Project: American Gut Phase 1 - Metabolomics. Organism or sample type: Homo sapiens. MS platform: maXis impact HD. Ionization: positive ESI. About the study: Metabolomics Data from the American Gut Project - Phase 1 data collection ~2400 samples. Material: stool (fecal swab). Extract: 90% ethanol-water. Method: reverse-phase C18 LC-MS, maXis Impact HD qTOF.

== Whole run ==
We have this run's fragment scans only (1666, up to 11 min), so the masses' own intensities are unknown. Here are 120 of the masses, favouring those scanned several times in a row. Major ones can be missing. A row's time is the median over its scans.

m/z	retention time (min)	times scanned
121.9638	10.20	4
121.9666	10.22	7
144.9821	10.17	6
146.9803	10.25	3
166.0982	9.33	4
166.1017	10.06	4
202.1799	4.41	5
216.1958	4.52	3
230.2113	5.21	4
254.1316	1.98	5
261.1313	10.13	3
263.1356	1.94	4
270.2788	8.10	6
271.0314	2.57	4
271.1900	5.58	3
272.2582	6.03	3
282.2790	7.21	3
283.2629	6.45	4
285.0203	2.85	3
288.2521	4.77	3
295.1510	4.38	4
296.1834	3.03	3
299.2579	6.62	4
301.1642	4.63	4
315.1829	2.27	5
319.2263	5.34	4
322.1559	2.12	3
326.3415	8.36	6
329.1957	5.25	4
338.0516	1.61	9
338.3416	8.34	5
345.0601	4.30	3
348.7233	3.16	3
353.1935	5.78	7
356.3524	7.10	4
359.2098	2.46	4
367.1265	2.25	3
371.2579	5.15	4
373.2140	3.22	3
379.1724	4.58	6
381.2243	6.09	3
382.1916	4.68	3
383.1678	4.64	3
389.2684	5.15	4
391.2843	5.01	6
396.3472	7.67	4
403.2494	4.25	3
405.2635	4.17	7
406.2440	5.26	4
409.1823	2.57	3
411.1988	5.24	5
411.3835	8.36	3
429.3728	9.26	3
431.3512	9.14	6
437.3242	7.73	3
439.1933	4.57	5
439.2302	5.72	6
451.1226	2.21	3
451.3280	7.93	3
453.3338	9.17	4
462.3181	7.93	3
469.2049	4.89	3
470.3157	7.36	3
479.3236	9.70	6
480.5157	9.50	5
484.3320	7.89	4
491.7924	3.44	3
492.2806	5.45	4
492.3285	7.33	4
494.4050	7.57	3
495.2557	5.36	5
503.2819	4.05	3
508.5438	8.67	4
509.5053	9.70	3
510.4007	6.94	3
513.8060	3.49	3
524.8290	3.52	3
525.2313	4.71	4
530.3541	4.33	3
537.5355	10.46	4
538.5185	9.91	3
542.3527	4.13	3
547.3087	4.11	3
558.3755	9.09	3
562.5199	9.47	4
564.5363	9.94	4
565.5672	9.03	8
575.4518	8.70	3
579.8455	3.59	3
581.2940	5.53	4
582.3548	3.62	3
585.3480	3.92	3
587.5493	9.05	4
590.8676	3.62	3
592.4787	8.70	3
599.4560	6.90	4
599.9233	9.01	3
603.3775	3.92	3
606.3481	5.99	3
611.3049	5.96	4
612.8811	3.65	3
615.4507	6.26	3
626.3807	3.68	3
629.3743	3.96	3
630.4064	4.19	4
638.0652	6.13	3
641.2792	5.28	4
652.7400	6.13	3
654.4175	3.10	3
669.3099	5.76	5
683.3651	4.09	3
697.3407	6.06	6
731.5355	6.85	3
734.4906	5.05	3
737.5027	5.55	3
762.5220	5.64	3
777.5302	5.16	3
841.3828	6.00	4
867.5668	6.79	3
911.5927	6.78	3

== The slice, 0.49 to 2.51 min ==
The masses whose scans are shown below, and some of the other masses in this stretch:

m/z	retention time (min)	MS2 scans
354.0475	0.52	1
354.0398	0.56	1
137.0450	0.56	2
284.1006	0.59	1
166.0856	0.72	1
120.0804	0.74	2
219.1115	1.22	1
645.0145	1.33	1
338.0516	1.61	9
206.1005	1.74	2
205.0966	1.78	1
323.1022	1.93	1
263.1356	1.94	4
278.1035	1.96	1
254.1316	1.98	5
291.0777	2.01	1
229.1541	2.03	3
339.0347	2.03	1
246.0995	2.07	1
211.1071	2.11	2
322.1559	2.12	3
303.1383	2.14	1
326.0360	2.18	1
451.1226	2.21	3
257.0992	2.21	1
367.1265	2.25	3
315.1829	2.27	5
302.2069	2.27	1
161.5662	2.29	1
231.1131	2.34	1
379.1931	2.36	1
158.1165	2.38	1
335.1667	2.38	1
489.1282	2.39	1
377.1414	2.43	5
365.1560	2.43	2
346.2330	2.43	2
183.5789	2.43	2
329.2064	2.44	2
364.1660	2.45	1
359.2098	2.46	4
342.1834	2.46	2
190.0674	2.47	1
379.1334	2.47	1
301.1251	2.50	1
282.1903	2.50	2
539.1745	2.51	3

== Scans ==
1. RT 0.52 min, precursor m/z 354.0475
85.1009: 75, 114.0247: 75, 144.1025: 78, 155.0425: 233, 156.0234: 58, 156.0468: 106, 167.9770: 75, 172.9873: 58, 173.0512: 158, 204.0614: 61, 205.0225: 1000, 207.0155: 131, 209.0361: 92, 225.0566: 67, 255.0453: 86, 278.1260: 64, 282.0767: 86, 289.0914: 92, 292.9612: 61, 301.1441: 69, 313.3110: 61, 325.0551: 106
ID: [M+H]+ of C8H15N7O3S3; best candidate, uncertain: Famotidine sulfoxide, NC(N)=Nc1nc(CS(=O)CCC(N)=NS(N)(=O)=O)cs1. Class: Azoles.
Structure candidates for C8H15N7O3S3 [M+H]+, most likely first: Famotidine sulfoxide, NC(N)=Nc1nc(CS(=O)CCC(N)=NS(N)(=O)=O)cs1 (0.68); none of these (0.32)
Peak formulas, by exact mass: 167.9770 C3H6NO3S2+

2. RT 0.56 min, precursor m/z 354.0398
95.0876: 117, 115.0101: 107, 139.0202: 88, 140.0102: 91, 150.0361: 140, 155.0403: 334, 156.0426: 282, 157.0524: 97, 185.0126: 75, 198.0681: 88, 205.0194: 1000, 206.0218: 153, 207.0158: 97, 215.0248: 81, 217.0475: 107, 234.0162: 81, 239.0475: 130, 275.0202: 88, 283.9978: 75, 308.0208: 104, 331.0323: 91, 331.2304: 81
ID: Candidate ion formulas, none certain: C13H12N3O7S+, score 0.09. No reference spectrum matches.

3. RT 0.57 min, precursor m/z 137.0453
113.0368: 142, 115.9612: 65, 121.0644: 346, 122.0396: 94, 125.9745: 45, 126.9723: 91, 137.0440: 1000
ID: Ion formula probably C5H5N4O+.

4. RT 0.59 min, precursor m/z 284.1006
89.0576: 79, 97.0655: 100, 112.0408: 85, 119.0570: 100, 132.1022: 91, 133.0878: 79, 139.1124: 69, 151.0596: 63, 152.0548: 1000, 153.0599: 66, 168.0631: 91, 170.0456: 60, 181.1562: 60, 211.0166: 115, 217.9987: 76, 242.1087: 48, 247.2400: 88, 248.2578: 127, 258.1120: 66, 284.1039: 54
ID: Ion C10H14N5O5+, likely [M+H]+ of C10H13N5O5; structure open. This scan alone may not settle the call.
Structure candidates for C10H13N5O5 [M+H]+, most likely first: Guanosine, Nc1nc2c(ncn2C2OC(CO)C(O)C2O)c(=O)[nH]1 (0.31); none of these (0.69)
Peak formulas, by exact mass: 152.0548 C4H10NO5+; 151.0596 C5H11O5+; 97.0655 C6H9O+

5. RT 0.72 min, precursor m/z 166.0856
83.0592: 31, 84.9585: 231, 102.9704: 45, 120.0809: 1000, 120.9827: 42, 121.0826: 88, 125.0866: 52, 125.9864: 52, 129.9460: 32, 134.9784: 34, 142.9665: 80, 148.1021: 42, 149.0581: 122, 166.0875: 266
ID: Likely Phenylalanine, NC(Cc1ccccc1)C(=O)O (C9H11NO2, [M+H]+). Class: Carboxylic acids and derivatives. This scan alone may not settle the call.
Structure candidates for C9H11NO2 [M+H]+, most likely first: Phenylalanine, NC(Cc1ccccc1)C(=O)O (0.90); none of these (0.10)
Peak formulas, by exact mass: 166.0875 C9H12NO2+ precursor; 120.0809 C8H10N+ phenylalanine immonium

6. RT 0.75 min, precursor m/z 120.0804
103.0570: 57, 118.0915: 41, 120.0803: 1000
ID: Ion formula probably C8H10N+. This scan alone may not settle the call.

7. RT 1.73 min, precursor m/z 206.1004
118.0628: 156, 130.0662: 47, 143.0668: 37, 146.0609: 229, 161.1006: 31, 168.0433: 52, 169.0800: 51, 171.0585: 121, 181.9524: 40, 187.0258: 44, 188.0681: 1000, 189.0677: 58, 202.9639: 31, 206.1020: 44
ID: Composition C11H13N2O2+; not identified further. What was isolated is the M+1 isotope of that ion.

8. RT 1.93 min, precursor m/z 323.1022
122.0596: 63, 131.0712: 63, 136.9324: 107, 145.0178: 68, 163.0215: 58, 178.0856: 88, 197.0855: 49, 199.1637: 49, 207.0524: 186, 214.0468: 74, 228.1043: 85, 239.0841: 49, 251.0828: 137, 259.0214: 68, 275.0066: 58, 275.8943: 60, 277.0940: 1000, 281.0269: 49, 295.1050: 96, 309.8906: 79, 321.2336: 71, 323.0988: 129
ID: Ion formula probably C18H15N2O4+. This scan alone may not settle the call.

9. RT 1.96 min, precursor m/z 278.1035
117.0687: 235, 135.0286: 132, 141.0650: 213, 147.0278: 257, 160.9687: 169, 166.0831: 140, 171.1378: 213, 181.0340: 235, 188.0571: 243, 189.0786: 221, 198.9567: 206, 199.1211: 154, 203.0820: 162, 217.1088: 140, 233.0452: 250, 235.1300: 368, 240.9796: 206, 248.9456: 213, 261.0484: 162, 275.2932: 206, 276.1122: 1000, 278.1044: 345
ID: Mass differences fit C2H7N to 233.0452. Small ions: 117.0687 C9H9+. Formula: undetermined. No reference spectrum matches.

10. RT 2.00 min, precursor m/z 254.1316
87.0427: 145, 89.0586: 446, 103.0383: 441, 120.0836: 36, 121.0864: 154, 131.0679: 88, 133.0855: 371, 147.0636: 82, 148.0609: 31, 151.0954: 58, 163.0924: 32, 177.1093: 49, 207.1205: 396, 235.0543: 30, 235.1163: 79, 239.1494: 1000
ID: Likely magnesium adduct ion: MgC8H21N3O3Na+.

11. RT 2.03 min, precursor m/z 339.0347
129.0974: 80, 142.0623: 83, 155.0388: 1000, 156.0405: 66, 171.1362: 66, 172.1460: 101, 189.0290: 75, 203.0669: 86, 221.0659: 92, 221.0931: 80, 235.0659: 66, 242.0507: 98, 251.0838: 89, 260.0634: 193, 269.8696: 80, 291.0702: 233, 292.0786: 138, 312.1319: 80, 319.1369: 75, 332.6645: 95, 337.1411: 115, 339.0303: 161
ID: Ion formula probably C8H15N6O3S3+.
Structure candidates for C8H14N6O3S3 [M+H]+, most likely first: NC(N)=Nc1nc(CSCCC(=O)NS(N)(=O)=O)cs1 (0.43); none of these (0.57)
Peak formulas, by exact mass: 291.0702 C8H15N6O2S2+ loss of OS; 260.0634 C8H14N5OS2+ loss of HNO2S; 242.0507 C8H12N5S2+ loss of H3NO3S; 155.0388 C5H7N4S+

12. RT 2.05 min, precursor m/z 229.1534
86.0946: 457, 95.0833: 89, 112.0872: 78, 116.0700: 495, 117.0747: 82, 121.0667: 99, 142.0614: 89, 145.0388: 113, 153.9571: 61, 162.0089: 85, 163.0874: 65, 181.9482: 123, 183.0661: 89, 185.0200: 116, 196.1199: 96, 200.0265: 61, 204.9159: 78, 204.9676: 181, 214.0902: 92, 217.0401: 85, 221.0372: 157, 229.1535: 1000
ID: Composition C11H21N2O3+; not identified further. This scan alone may not settle the call.

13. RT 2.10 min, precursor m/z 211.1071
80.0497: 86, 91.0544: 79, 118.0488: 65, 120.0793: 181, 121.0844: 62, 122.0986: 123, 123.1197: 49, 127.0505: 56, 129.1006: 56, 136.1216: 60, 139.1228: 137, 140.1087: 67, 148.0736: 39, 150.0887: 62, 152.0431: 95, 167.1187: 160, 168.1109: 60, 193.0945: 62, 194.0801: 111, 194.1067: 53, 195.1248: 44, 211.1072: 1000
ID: Ion formula probably C10H15N2O3+.

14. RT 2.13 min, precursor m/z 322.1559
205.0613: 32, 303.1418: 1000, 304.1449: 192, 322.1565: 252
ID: Ion formula probably C19H20N3O2+. This scan alone may not settle the call.

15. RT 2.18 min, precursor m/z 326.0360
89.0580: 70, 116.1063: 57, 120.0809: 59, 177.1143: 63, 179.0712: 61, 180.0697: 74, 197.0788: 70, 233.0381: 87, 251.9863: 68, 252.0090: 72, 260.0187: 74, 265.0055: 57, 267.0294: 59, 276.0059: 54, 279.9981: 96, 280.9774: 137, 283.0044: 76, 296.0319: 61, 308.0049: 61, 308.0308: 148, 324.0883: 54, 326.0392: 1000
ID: Mass differences fit C2H7N to 280.9774. Small ions: 120.0809 C8H10N+. Formula: undetermined. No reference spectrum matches.

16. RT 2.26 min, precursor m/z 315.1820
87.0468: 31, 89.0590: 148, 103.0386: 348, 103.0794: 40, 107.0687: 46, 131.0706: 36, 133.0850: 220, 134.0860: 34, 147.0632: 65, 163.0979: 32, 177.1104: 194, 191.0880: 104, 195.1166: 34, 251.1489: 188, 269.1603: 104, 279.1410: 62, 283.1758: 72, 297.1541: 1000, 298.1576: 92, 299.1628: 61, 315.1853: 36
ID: Likely magnesium adduct ion: MgC15H31O3S+.

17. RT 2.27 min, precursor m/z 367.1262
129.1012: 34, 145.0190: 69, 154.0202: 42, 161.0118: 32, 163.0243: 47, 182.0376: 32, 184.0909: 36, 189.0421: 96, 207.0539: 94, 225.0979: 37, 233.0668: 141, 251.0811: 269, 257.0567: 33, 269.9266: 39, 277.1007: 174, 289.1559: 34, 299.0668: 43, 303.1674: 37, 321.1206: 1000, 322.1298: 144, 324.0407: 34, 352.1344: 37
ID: Ion formula probably C20H19N2O5+. This scan alone may not settle the call.
Peak formulas, by exact mass: 322.1298 C19H18N2O3+•; 321.1206 C19H17N2O3+ loss of CH2O2; 299.0668 C15H11N2O5+ loss of C5H8; 251.0811 C15H11N2O2+; 233.0668 C12H11NO4+•; 207.0539 C13H7N2O+

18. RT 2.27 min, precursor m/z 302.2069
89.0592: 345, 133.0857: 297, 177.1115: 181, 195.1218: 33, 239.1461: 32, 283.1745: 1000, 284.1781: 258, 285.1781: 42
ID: Likely magnesium adduct ion: MgC16H31O2Na+.

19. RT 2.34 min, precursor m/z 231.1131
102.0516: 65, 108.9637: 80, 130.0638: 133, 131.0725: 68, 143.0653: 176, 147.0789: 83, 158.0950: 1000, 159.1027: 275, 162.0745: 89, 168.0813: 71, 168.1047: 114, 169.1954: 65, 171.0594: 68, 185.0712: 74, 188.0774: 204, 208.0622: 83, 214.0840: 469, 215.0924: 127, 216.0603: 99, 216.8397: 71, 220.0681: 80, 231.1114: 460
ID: Ion C13H15N2O2+, likely [M+H]+ of C13H14N2O2; structure open.
Structure candidates for C13H14N2O2 [M+H]+, most likely first: Tetrahydroharman-3-carboxylic acid, CC1NC(C(=O)O)Cc2c1[nH]c1ccccc21 (0.36); none of these (0.64)
Peak formulas, by exact mass: 231.1114 C13H15N2O2+ precursor; 215.0924 C13H13NO2+•; 185.0712 C11H9N2O+ loss of C2H6O; 168.0813 C12H10N+ loss of CH5NO2; 158.0950 C11H12N+ loss of C2H3NO2; 130.0638 C9H8N+

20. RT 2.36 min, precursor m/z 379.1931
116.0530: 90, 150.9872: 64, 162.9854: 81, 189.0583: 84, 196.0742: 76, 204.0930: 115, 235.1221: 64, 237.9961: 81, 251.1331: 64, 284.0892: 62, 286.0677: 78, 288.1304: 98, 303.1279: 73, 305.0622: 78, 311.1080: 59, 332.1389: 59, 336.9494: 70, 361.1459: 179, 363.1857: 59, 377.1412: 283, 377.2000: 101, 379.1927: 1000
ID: Ion formula probably C15H32NaO9+. Another ion of the same compound would help confirm this.

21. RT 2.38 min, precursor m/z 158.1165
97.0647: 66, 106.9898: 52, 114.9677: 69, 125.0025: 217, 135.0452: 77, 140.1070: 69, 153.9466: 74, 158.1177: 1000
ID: Ion formula probably C8H16NO2+.

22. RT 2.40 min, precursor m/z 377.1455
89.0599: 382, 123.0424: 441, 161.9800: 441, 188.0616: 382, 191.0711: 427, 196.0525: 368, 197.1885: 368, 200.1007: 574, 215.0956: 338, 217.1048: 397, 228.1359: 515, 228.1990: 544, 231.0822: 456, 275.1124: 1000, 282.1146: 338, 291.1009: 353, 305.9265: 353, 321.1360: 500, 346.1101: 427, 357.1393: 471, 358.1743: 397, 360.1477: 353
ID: Mass differences fit HF to 357.1393. Small ions: 89.0599 C4H9O2+. Formula: undetermined. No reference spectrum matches.

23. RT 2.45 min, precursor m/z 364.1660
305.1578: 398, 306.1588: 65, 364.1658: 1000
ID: Ion formula probably C21H22N3O3+. This scan alone may not settle the call.

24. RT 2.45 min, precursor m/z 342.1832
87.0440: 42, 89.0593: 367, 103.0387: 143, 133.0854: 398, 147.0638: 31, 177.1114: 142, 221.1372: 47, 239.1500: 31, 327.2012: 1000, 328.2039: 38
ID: Likely magnesium adduct ion: MgC18H28N3S+.

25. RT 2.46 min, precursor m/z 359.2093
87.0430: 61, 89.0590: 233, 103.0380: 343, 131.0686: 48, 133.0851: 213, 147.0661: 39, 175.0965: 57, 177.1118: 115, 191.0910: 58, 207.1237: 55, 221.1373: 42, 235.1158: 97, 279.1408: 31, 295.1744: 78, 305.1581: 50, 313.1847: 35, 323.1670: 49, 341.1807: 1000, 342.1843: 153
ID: Likely magnesium adduct ion: MgC17H35O4S+.

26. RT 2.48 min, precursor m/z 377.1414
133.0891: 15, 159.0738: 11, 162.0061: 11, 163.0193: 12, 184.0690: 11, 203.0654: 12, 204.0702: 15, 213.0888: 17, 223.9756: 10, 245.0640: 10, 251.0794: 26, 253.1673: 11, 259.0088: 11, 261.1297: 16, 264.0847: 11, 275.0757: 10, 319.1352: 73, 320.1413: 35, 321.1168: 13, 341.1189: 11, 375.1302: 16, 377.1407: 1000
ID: Ion formula probably C14H26NaO10+. This scan alone may not settle the call.

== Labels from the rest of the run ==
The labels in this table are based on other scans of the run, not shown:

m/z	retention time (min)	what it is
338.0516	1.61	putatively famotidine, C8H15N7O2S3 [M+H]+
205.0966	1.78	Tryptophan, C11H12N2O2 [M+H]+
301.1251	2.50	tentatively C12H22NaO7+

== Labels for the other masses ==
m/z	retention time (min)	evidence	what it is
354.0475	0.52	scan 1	tentatively Famotidine sulfoxide, C8H15N7O3S3 [M+H]+
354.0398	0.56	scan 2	unknown
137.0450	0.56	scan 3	tentatively C5H5N4O+
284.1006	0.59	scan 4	probably C10H13N5O5 [M+H]+
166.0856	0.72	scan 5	likely Phenylalanine, C9H11NO2 [M+H]+
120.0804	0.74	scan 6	tentatively C8H10N+
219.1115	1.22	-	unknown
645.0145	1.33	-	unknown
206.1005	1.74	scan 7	perhaps an isotope peak of C11H13N2O2+
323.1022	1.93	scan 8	tentatively C18H15N2O4+
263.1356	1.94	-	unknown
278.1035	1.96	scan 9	unknown
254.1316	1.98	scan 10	probably a magnesium adduct ion
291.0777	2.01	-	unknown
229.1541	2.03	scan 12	probably C11H21N2O3+
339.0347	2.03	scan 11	tentatively C8H15N6O3S3+
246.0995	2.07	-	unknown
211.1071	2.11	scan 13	tentatively C10H15N2O3+
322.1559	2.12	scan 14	tentatively C19H20N3O2+
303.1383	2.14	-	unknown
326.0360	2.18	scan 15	unknown
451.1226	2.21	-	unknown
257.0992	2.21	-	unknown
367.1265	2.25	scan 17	tentatively C20H19N2O5+
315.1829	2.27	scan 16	probably a magnesium adduct ion, in a PEG-type series, so probably a contaminant
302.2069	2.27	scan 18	probably a magnesium adduct ion
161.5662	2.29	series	probably a PEG-type polymer or detergent, in a series 44.026 Da apart in neutral mass
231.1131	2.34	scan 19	probably C13H14N2O2 [M+H]+
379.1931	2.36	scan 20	tentatively C15H32NaO9+, in a PEG-type series, so probably a contaminant
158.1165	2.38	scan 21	tentatively C8H16NO2+
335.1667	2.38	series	probably a PEG-type polymer or detergent, in a series 44.026 Da apart in neutral mass
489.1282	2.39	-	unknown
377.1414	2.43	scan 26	tentatively C14H26NaO10+
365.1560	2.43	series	probably a PEG-type polymer or detergent, in a series 44.026 Da apart in neutral mass
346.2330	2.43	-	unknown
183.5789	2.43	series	probably a PEG-type polymer or detergent, in a series 44.026 Da apart in neutral mass
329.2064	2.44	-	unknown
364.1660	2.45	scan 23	tentatively C21H22N3O3+
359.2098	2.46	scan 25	probably a magnesium adduct ion, in a PEG-type series, so probably a contaminant
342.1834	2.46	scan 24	probably a magnesium adduct ion, in a PEG-type series, so probably a contaminant
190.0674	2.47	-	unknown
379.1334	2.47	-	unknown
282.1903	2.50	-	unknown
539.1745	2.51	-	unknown